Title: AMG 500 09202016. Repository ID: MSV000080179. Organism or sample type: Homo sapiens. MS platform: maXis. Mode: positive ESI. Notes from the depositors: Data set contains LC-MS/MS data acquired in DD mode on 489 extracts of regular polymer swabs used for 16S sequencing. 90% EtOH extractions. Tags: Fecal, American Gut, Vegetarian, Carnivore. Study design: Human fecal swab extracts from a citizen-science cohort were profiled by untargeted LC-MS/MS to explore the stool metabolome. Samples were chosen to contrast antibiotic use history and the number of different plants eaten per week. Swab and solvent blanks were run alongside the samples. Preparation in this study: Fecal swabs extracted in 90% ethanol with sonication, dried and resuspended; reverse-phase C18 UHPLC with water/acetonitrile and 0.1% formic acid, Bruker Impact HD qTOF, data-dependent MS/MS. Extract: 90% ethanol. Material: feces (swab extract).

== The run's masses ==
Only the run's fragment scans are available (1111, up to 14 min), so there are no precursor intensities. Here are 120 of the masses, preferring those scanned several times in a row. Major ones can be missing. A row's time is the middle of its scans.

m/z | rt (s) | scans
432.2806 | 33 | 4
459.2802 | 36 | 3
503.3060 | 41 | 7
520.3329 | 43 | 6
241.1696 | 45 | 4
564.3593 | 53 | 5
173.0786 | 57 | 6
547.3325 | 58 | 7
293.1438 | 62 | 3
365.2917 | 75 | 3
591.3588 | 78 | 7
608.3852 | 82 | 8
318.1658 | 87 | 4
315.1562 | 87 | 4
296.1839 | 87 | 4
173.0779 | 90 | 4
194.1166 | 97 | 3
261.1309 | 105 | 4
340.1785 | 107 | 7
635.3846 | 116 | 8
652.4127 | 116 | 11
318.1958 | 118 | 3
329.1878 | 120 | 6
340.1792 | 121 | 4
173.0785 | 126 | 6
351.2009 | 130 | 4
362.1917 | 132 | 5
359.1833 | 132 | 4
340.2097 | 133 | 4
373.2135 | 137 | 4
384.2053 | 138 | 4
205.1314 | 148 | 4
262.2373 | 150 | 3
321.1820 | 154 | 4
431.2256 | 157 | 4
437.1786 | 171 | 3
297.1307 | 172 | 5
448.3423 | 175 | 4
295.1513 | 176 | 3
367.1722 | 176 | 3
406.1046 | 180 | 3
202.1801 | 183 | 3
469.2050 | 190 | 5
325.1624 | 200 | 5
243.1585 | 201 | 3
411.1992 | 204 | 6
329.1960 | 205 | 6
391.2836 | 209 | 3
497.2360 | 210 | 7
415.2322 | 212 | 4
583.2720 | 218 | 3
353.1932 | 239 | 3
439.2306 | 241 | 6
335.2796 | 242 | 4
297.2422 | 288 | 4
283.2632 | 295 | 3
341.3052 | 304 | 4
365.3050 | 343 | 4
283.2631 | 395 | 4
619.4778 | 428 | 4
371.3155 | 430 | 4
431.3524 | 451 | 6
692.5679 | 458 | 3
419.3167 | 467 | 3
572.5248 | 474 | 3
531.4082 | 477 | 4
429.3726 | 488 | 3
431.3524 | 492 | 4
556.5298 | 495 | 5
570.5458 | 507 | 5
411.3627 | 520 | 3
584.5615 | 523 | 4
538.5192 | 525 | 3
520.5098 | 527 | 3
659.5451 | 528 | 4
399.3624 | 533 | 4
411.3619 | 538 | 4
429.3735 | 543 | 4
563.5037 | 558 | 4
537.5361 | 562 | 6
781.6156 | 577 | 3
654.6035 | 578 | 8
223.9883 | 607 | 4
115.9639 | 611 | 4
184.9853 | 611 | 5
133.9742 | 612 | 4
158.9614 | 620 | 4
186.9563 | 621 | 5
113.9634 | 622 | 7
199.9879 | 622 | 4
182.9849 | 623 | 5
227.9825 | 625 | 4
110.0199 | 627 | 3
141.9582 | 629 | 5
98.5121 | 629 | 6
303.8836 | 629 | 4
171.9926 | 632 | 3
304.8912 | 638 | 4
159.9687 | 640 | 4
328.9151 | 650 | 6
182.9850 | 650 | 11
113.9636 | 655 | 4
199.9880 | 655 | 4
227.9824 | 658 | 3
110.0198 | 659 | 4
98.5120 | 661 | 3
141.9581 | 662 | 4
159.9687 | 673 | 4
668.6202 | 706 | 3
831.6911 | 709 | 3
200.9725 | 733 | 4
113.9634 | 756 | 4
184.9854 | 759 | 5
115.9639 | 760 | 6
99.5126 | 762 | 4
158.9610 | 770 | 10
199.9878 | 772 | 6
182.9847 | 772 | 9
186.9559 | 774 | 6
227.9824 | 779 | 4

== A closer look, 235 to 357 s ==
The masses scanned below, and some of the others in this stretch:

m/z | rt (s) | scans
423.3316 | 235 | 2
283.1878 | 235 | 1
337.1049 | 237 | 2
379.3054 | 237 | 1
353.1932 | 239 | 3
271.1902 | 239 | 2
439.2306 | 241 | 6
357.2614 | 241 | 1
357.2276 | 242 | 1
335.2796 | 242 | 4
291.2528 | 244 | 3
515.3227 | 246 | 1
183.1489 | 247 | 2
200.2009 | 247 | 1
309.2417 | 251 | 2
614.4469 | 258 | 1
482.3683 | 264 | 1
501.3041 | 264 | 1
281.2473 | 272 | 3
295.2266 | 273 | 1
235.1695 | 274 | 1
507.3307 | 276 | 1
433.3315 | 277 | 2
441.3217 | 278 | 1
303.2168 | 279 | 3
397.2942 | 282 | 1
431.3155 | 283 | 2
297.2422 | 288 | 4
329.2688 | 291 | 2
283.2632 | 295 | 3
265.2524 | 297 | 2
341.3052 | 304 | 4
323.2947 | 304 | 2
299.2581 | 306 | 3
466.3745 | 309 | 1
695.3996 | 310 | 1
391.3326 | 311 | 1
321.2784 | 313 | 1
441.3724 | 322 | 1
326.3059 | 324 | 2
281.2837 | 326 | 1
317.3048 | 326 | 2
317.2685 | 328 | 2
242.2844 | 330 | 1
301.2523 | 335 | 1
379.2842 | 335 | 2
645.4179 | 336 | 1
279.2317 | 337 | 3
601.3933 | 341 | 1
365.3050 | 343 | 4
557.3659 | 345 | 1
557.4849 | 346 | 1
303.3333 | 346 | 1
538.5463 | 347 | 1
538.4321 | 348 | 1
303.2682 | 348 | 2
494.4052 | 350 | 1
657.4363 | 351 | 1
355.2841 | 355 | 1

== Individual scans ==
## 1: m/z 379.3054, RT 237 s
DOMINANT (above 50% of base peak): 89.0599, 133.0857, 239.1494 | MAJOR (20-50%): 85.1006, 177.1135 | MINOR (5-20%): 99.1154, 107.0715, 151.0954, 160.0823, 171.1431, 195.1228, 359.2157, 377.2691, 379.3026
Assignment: Ion formula probably C20H43O6+. A better scan would help confirm this. (p = 0.89).
Ranked candidates for C20H42O6 [M+H]+: 2-[2-[2-[2-(2-decoxyethoxy)ethoxy]ethoxy]ethoxy]ethanol, CCCCCCCCCCOCCOCCOCCOCCOCCO 26%; CC(C)CCCCCCCOCCOCCOCCOCCOCCO 10%; CCCCCCC(C)CCOCCOCCOCCOCCOCCO 7%; CCCCCCCC(C)COCCOCCOCCOCCOCCO 3%; CCCCCC(CC)CCOCCOCCOCCOCCOCCO 3%; other 51%
Peaks: m/z 85.1006 C6H13+; m/z 89.0599 C4H9O2+; m/z 133.0857 C6H13O3+; m/z 151.0954 C6H15O4+; m/z 195.1228 C8H19O5+; m/z 239.1494 C10H23O6+; m/z 379.3026 precursor

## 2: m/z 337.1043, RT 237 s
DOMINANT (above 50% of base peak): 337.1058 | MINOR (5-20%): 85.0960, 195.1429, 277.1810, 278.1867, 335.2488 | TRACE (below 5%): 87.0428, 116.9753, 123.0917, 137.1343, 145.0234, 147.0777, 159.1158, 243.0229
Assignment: Ion formula probably C18H18NaO5+. A better scan would help confirm this.

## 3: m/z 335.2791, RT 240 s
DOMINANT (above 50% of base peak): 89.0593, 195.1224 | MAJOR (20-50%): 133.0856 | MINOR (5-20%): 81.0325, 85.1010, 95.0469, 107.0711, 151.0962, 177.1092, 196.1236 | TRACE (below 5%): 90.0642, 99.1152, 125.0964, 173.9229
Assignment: [M+H]+ of C18H38O5; a weak lead is 2-[2-[2-(2-decoxyethoxy)ethoxy]ethoxy]ethanol, CCCCCCCCCCOCCOCCOCCOCCO or something close to it. (p = 0.54). Class: Organooxygen compounds.
Peaks: m/z 81.0325 C5H5O+; m/z 85.1010 C6H13+; m/z 151.0962 C6H15O4+; m/z 195.1224 C8H19O5+

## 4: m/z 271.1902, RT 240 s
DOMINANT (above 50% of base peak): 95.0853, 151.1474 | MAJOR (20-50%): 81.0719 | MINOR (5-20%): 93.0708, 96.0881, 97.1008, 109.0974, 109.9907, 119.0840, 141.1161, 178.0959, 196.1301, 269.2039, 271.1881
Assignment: Ion C15H27O4+, likely [M+H]+ of C15H26O4; structure open. A better scan would help confirm this. (p = 0.84).
Peaks: m/z 95.0853 C7H11+; m/z 97.1008 C7H13+; m/z 151.1474 C11H19+; m/z 271.1881 precursor

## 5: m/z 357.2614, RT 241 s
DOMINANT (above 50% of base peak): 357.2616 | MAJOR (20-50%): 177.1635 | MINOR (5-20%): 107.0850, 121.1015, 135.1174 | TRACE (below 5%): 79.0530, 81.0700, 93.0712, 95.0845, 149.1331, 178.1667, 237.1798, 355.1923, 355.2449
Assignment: Comes out with scan 3, and together they fit one molecule, C18H38O5, as [M+H]+ there and [M+Na]+ here. Going by this scan only: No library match. Formula: undetermined. Low-mass fragments fit 121.1015 C9H13+, 107.0850 C8H11+, 81.0700 C6H9+.

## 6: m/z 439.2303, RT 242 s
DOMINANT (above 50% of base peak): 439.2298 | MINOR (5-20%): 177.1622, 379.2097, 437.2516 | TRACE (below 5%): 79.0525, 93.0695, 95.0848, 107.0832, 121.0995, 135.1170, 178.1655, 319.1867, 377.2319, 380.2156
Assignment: Ion formula probably C21H36NaO8+. A better scan would help confirm this. (p = 0.80).
Peaks: m/z 93.0695 C7H9+; m/z 95.0848 C7H11+; m/z 135.1170 C10H15+; m/z 319.1867 C17H28NaO4+; m/z 439.2298 precursor

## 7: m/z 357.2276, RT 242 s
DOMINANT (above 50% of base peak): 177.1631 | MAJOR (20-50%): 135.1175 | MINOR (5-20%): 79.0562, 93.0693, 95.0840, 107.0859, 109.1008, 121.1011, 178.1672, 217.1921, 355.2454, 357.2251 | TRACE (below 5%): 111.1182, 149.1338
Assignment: Ion C19H33O6+, likely [M+H]+ of C19H32O6; structure open. A better scan would help confirm this. (p = 0.75).
Peaks: m/z 93.0693 C7H9+; m/z 107.0859 C8H11+; m/z 109.1008 C8H13+; m/z 121.1011 C9H13+; m/z 135.1175 C10H15+; m/z 177.1631 C13H21+; m/z 357.2251 precursor

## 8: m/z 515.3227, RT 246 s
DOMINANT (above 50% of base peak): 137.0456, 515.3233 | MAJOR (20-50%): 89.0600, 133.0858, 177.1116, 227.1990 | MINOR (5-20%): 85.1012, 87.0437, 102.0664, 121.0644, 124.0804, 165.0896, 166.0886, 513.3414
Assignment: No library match. Formula: undetermined. Low-mass fragments fit 137.0456 C5H5N4O+, 133.0858 C6H13O3+, 121.0644 C8H9O+, 89.0600 C4H9O2+, 87.0437 C4H7O2+, 85.1012 C6H13+. Possible markers: 133.0858 (polyethylene glycol unit), 89.0600 (polyethylene glycol unit).

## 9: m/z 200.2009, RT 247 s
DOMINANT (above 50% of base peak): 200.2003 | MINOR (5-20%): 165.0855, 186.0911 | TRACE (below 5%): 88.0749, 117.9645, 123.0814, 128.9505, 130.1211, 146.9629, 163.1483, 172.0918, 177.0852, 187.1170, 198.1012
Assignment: Ion C12H26NO+, likely [M+H]+ of C12H25NO; structure open.

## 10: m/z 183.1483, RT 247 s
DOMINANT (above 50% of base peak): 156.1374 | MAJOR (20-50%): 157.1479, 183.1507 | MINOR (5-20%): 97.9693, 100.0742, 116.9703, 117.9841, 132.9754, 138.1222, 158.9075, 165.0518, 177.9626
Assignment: Composition C10H19N2O+; not identified further. A better scan would help confirm this.

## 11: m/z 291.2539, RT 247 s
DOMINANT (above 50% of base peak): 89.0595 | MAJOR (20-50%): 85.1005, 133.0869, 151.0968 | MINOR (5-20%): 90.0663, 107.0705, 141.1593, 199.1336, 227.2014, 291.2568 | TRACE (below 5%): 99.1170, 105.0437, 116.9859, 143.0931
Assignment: Ion C16H35O4+, likely [M+H]+ of C16H34O4; structure open. (p = 0.89). Class: Organooxygen compounds. A better scan would help confirm this.
Ranked candidates for C16H34O4 [M+H]+: 2-[2-(2-decoxyethoxy)ethoxy]ethanol, CCCCCCCCCCOCCOCCOCCO 44%; 2-[2-(2-decan-2-yloxyethoxy)ethoxy]ethanol, CCCCCCCCC(C)OCCOCCOCCO 13%; 2-[2-(2-decan-3-yloxyethoxy)ethoxy]ethanol, CCCCCCCC(CC)OCCOCCOCCO 4%; other 39%
Peaks: m/z 85.1005 C6H13+; m/z 99.1170 C7H15+; m/z 107.0705 C4H11O3+; m/z 151.0968 C6H15O4+

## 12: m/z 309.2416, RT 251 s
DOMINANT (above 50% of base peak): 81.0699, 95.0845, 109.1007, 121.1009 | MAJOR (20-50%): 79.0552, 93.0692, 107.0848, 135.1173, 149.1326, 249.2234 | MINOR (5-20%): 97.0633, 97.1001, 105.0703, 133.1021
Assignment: Composition C19H33O3+; not identified further. (p = 1.00).
Peaks: m/z 81.0699 C6H9+; m/z 93.0692 C7H9+; m/z 95.0845 C7H11+; m/z 97.1001 C7H13+; m/z 105.0703 C8H9+; m/z 107.0848 C8H11+; m/z 109.1007 C8H13+; m/z 121.1009 C9H13+; m/z 135.1173 C10H15+; m/z 149.1326 C11H17+

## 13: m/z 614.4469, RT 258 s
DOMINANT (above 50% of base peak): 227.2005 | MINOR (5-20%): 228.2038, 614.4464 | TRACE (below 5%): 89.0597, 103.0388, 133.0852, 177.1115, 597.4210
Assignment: [M+NH4]+ of C30H60O11; a weak lead is CCCCCCCCCCCC(=O)OCCOCCOCCOCCOCCOCCOCCOCCOCCO or something close to it. (p = 0.58). Class: Fatty Acyls.
Peaks: m/z 89.0597 C4H9O2+; m/z 133.0852 C6H13O3+; m/z 227.2005 C14H27O2+; m/z 597.4210 C30H61O11+; m/z 614.4464 precursor

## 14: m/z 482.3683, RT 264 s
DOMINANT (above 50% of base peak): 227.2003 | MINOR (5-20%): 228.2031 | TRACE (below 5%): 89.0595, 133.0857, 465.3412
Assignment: [M+NH4]+ of C24H48O8; probably CCCCCCCCCCCC(=O)OCCOCCOCCOCCOCCOCCO or a near isomer. (p = 0.77). Class: Fatty Acyls.
Peaks: m/z 227.2003 C14H27O2+

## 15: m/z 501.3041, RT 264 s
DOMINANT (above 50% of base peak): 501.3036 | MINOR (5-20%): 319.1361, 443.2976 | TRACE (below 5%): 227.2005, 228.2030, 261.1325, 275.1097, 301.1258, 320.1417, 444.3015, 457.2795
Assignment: [M+Na]+ of C24H46O9; probably CCCCCCCCCCCC(=O)OCCOCCOCCOCCOCCOCC(=O)O or a near isomer. (p = 0.73). Class: Carboxylic acids and derivatives.
Peaks: m/z 227.2005 C14H27O2+; m/z 261.1325 C12H21O6+; m/z 275.1097 C10H20NaO7+; m/z 301.1258 C12H22NaO7+; m/z 319.1361 C12H24NaO8+; m/z 501.3036 precursor

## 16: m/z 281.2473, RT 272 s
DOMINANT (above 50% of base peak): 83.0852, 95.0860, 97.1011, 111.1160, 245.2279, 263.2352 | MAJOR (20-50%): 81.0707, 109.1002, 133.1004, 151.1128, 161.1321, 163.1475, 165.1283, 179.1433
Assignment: Ion C18H33O2+, likely [M+H]+ of C18H32O2; structure open. (p = 0.83). Class: Fatty Acyls.
Peaks: m/z 83.0852 C6H11+; m/z 95.0860 C7H11+; m/z 97.1011 C7H13+; m/z 109.1002 C8H13+; m/z 111.1160 C8H15+; m/z 133.1004 C10H13+; m/z 163.1475 C12H19+; m/z 179.1433 C12H19O+

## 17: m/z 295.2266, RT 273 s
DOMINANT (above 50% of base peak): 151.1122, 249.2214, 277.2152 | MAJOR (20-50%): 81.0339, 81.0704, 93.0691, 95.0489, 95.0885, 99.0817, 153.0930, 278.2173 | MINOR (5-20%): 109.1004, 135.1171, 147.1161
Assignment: A weak lead: FA 18:3;O, C18H30O3, [M+H]+. (p = 0.53).
Peaks: m/z 81.0339 C5H5O+; m/z 81.0704 C6H9+; m/z 93.0691 C7H9+; m/z 95.0489 C6H7O+; m/z 109.1004 C8H13+; m/z 135.1171 C10H15+; m/z 147.1161 C11H15+; m/z 151.1122 C10H15O+; m/z 249.2214 C17H29O+; m/z 277.2152 C18H29O2+

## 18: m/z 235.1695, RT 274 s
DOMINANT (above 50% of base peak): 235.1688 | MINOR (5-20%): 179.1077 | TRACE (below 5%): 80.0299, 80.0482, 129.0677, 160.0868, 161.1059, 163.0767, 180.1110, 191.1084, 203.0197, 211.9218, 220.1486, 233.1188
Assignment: Composition C15H23O2+; not identified further. A better scan would help confirm this.

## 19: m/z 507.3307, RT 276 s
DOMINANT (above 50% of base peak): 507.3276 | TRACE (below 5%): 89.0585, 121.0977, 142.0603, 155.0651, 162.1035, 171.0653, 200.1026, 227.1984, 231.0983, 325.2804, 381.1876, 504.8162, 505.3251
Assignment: Ion formula probably C27H48NaO7+. This ion alone may not settle the call.

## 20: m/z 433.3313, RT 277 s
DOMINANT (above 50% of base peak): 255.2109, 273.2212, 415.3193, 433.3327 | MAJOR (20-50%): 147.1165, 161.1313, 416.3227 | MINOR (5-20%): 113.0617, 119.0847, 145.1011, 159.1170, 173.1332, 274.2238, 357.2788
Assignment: Ion C27H45O4+, likely [M+H]+ of C27H44O4; structure open. (p = 0.97).
Peaks: m/z 119.0847 C9H11+; m/z 145.1011 C11H13+; m/z 147.1165 C11H15+; m/z 159.1170 C12H15+; m/z 161.1313 C12H17+; m/z 255.2109 C19H27+; m/z 273.2212 C19H29O+; m/z 357.2788 C24H37O2+; m/z 415.3193 C27H43O3+; m/z 433.3327 precursor

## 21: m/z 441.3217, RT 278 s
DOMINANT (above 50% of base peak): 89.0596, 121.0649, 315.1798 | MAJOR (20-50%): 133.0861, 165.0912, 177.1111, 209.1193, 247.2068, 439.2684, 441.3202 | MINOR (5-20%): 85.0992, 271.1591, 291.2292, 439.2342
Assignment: Ion C25H45O6+, likely [M+H]+ of C25H44O6; structure open. (p = 0.90). Class: Benzene and substituted derivatives. A better scan would help confirm this.
Ranked candidates for C25H44O6 [M+H]+: CCCCCCC(C)(C)c1ccc(OCCOCCOCCOCCOCCO)cc1 19%; CCCCCCCCCc1ccc(OCCOCCOCCOCCOCCO)cc1 18%; other 63%
Peaks: m/z 121.0649 C8H9O+; m/z 165.0912 C10H13O2+; m/z 315.1798 C16H27O6+; m/z 441.3202 precursor

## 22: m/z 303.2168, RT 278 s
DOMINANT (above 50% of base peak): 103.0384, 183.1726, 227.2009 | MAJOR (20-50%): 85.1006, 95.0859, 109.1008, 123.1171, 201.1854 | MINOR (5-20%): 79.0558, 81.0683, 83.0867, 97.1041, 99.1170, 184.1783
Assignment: Ion C16H31O5+, likely [M+H]+ of C16H30O5; structure open. (p = 0.97). Class: Fatty Acyls.
Ranked candidates for C16H30O5 [M+H]+: 2-(2-dodecanoyloxyethoxy)acetic acid, CCCCCCCCCCCC(=O)OCCOCC(=O)O 18%; other 82%
Peaks: m/z 85.1006 C6H13+; m/z 95.0859 C7H11+; m/z 99.1170 C7H15+; m/z 103.0384 C4H7O3+; m/z 109.1008 C8H13+; m/z 123.1171 C9H15+; m/z 201.1854 C12H25O2+; m/z 227.2009 C14H27O2+

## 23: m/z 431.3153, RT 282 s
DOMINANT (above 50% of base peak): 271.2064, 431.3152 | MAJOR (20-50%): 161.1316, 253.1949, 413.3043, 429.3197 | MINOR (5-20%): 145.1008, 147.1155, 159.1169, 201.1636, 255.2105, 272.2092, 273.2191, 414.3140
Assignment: Ion C27H43O4+, likely [M+H]+ of C27H42O4; structure open. (p = 0.94).
Peaks: m/z 145.1008 C11H13+; m/z 147.1155 C11H15+; m/z 159.1169 C12H15+; m/z 161.1316 C12H17+; m/z 201.1636 C15H21+; m/z 253.1949 C19H25+; m/z 255.2105 C19H27+; m/z 413.3043 C27H41O3+; m/z 431.3152 precursor

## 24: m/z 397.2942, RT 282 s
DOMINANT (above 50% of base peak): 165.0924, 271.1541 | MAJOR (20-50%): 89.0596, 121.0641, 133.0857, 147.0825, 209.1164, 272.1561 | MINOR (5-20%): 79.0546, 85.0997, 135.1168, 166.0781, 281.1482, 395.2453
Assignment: Ion C23H41O5+, likely [M+H]+ of C23H40O5; structure open. (p = 0.73).
Peaks: m/z 79.0546 C6H7+; m/z 121.0641 C8H9O+; m/z 135.1168 C10H15+; m/z 166.0781 C13H10+•; m/z 209.1164 C12H17O3+; m/z 271.1541 C14H23O5+

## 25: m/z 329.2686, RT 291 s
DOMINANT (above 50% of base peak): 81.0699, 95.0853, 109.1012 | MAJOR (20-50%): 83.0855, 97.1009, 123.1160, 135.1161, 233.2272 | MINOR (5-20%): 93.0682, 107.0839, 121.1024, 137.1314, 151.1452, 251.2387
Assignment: [M+H]+ of C19H36O4; a weak lead is Avocadene 1-acetate, C=CCCCCCCCCCCCC(O)CC(O)COC(C)=O or something close to it. (p = 0.67). Class: Fatty Acyls.
Peaks: m/z 81.0699 C6H9+; m/z 83.0855 C6H11+; m/z 95.0853 C7H11+; m/z 97.1009 C7H13+; m/z 109.1012 C8H13+; m/z 123.1160 C9H15+; m/z 135.1161 C10H15+; m/z 137.1314 C10H17+

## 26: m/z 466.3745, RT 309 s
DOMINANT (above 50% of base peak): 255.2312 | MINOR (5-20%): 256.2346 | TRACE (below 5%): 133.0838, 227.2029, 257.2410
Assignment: [M+NH4]+ of C24H48O7; a weak lead is CCCCCCCCCCCCCC(=O)OCCOCCOCCOCCOCCO or something close to it. (p = 0.67).
Peaks: m/z 255.2312 C16H31O2+

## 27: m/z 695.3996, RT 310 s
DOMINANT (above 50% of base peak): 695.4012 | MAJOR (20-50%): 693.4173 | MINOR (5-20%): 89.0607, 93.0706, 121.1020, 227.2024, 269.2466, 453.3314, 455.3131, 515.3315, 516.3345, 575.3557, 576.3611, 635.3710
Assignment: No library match. Formula: undetermined.

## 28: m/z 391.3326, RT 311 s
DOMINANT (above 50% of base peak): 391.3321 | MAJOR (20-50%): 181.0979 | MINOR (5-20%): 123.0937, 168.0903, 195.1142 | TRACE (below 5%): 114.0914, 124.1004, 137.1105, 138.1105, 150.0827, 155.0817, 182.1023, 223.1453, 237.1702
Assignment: Ion formula probably C27H44Na+. This ion alone may not settle the call. (p = 0.83)

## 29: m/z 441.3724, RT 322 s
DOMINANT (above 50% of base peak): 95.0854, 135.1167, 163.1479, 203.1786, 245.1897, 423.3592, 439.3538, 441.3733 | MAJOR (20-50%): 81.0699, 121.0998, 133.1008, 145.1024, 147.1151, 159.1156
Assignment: Composition C30H49O2+; not identified further.

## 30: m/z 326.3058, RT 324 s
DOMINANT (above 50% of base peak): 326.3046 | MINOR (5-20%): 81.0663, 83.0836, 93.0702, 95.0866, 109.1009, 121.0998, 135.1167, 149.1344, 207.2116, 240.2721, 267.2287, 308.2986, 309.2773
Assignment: Composition C20H40NO2+; not identified further.

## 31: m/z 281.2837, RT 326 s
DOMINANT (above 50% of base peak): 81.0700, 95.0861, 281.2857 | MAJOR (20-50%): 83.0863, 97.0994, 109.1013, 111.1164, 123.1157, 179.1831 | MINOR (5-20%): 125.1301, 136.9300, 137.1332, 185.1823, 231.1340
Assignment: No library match. Formula: undetermined. Low-mass fragments fit 111.1164 C8H15+, 109.1013 C8H13+, 81.0700 C6H9+.

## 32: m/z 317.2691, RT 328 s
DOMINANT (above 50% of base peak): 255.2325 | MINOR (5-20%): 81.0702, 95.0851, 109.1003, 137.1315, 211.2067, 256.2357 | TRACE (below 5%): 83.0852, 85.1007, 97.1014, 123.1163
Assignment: [M+H]+ of C18H36O4; probably 2-(2-hydroxyethoxy)ethyl tetradecanoate, CCCCCCCCCCCCCC(=O)OCCOCCO or a near isomer. (p = 0.73). Class: Fatty Acyls.
Peaks: m/z 81.0702 C6H9+; m/z 95.0851 C7H11+; m/z 97.1014 C7H13+; m/z 109.1003 C8H13+; m/z 137.1315 C10H17+; m/z 255.2325 C16H31O2+

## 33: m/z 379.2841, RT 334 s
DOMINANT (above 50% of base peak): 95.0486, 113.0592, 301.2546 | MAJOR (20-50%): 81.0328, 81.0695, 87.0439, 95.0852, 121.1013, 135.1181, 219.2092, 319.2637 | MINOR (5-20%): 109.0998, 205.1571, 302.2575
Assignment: [M+H]+ of C23H38O4; a weak lead is Persenone A, CCCCCC=CCC=CCCCCCC=CC(=O)CC(O)COC(C)=O or something close to it. (p = 0.52).
Peaks: m/z 81.0328 C5H5O+; m/z 81.0695 C6H9+; m/z 87.0439 C4H7O2+; m/z 95.0486 C6H7O+; m/z 95.0852 C7H11+; m/z 113.0592 C6H9O2+; m/z 121.1013 C9H13+; m/z 319.2637 C21H35O2+

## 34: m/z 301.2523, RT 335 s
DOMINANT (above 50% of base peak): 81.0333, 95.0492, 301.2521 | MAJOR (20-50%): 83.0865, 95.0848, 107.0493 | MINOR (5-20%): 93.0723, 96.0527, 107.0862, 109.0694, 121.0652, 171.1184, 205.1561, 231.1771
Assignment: Composition C21H33O+; not identified further. (p = 0.95).
Peaks: m/z 81.0333 C5H5O+; m/z 95.0492 C6H7O+; m/z 95.0848 C7H11+; m/z 107.0493 C7H7O+; m/z 107.0862 C8H11+; m/z 121.0652 C8H9O+; m/z 301.2521 precursor

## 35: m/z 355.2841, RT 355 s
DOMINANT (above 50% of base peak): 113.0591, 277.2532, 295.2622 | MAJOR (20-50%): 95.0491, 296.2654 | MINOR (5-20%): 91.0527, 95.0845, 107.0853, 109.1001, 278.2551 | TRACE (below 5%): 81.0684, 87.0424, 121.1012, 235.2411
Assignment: Ion C21H39O4+, likely [M+H]+ of C21H38O4; structure open. (p = 0.95).
Ranked candidates for C21H38O4 [M+H]+: Persenone B, CCCCCCCCCCCCCC=CC(=O)CC(O)COC(C)=O 37%; C=CCCCCCCCC(O)C1CC(OC(C)=O)C(CCCCC)O1 3%; other 60%
Peaks: m/z 95.0491 C6H7O+; m/z 95.0845 C7H11+; m/z 107.0853 C8H11+; m/z 109.1001 C8H13+; m/z 113.0591 C6H9O2+; m/z 121.1012 C9H13+; m/z 235.2411 C17H31+; m/z 277.2532 C19H33O+; m/z 295.2622 C19H35O2+

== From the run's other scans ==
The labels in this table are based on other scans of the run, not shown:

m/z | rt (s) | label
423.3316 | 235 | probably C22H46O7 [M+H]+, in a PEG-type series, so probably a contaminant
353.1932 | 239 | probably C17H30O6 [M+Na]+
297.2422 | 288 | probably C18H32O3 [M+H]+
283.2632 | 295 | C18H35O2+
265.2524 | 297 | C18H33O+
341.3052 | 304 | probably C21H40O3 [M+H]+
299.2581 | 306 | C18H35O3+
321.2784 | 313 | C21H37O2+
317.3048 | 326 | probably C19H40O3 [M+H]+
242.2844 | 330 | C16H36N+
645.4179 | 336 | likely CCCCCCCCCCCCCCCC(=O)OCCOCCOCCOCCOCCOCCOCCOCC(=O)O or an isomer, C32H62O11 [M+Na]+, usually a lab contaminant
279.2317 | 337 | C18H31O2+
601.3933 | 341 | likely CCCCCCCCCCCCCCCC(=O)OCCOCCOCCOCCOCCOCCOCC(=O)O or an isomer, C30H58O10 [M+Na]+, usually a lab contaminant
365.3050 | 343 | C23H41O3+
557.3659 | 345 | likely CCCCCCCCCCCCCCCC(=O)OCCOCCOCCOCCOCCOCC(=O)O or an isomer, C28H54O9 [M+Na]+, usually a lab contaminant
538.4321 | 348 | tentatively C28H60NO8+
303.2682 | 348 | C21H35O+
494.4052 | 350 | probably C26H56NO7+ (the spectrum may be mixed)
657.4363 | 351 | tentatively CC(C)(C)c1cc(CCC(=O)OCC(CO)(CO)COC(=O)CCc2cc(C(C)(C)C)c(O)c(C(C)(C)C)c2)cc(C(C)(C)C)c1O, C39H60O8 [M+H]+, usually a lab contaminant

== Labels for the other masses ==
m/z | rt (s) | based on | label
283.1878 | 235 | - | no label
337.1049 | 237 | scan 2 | tentatively C18H18NaO5+
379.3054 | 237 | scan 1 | tentatively C20H43O6+, in a PEG-type series, so probably a contaminant
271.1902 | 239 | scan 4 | probably C15H26O4 [M+H]+
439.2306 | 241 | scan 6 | tentatively C21H36NaO8+
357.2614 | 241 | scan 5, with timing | probably [M+Na]+ of the molecule that gives 335.2796 (C18H38O5), usually a lab contaminant
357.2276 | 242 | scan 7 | probably C19H32O6 [M+H]+
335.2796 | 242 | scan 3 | tentatively 2-[2-[2-(2-decoxyethoxy)ethoxy]ethoxy]ethanol or an isomer, C18H38O5 [M+H]+, usually a lab contaminant
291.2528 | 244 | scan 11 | probably C16H34O4 [M+H]+, in a PEG-type series, so probably a contaminant
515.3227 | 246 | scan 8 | no label
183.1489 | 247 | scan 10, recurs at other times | probably C10H19N2O+ (perhaps background, or a peak's tail)
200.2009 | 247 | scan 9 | probably C12H25NO [M+H]+
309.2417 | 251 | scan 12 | C19H33O3+
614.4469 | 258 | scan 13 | tentatively CCCCCCCCCCCC(=O)OCCOCCOCCOCCOCCOCCOCCOCCOCCO or an isomer, C30H60O11 [M+NH4]+, usually a lab contaminant
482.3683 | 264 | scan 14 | likely CCCCCCCCCCCC(=O)OCCOCCOCCOCCOCCOCCO or an isomer, C24H48O8 [M+NH4]+, usually a lab contaminant
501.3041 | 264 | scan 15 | likely CCCCCCCCCCCC(=O)OCCOCCOCCOCCOCCOCC(=O)O or an isomer, C24H46O9 [M+Na]+, usually a lab contaminant
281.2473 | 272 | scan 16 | probably C18H32O2 [M+H]+
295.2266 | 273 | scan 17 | tentatively FA 18:3;O, C18H30O3 [M+H]+
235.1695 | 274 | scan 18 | probably C15H23O2+
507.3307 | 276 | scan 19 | tentatively C27H48NaO7+
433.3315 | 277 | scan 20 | probably C27H44O4 [M+H]+
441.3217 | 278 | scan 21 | probably C25H44O6 [M+H]+
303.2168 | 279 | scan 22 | probably C16H30O5 [M+H]+
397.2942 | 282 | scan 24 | probably C23H40O5 [M+H]+
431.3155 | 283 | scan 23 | probably C27H42O4 [M+H]+
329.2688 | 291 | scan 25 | tentatively Avocadene 1-acetate or an isomer, C19H36O4 [M+H]+
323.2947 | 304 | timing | probably [M+H-H2O]+ of the molecule that gives 341.3052 (C21H40O3)
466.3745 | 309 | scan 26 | tentatively CCCCCCCCCCCCCC(=O)OCCOCCOCCOCCOCCO or an isomer, C24H48O7 [M+NH4]+, usually a lab contaminant
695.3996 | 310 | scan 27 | no label
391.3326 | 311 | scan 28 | tentatively C27H44Na+
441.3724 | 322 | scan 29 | probably C30H49O2+
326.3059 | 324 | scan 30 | probably C20H40NO2+
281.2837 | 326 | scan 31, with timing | probably [M+H-2H2O]+ of the molecule that gives 317.3048 (C19H40O3)
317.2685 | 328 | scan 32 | likely 2-(2-hydroxyethoxy)ethyl tetradecanoate or an isomer, C18H36O4 [M+H]+, usually a lab contaminant
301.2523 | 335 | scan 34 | C21H33O+
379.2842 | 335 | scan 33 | tentatively Persenone A or an isomer, C23H38O4 [M+H]+
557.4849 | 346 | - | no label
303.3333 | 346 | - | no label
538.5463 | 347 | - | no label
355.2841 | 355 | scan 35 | probably C21H38O4 [M+H]+

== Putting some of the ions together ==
- At 242 s, 2 masses probably come from one molecule, tentatively 2-[2-[2-(2-decoxyethoxy)ethoxy]ethoxy]ethanol or an isomer (C18H38O5), usually a lab contaminant: 335.2796 [M+H]+ and 357.2614 [M+Na]+.
- At 304 s, 2 masses probably come from one molecule, C21H40O3: 341.3052 [M+H]+ and 323.2947 [M+H-H2O]+.
- At 326 s, 2 masses probably come from one molecule, C19H40O3: 317.3048 [M+H]+ and 281.2837 [M+H-2H2O]+.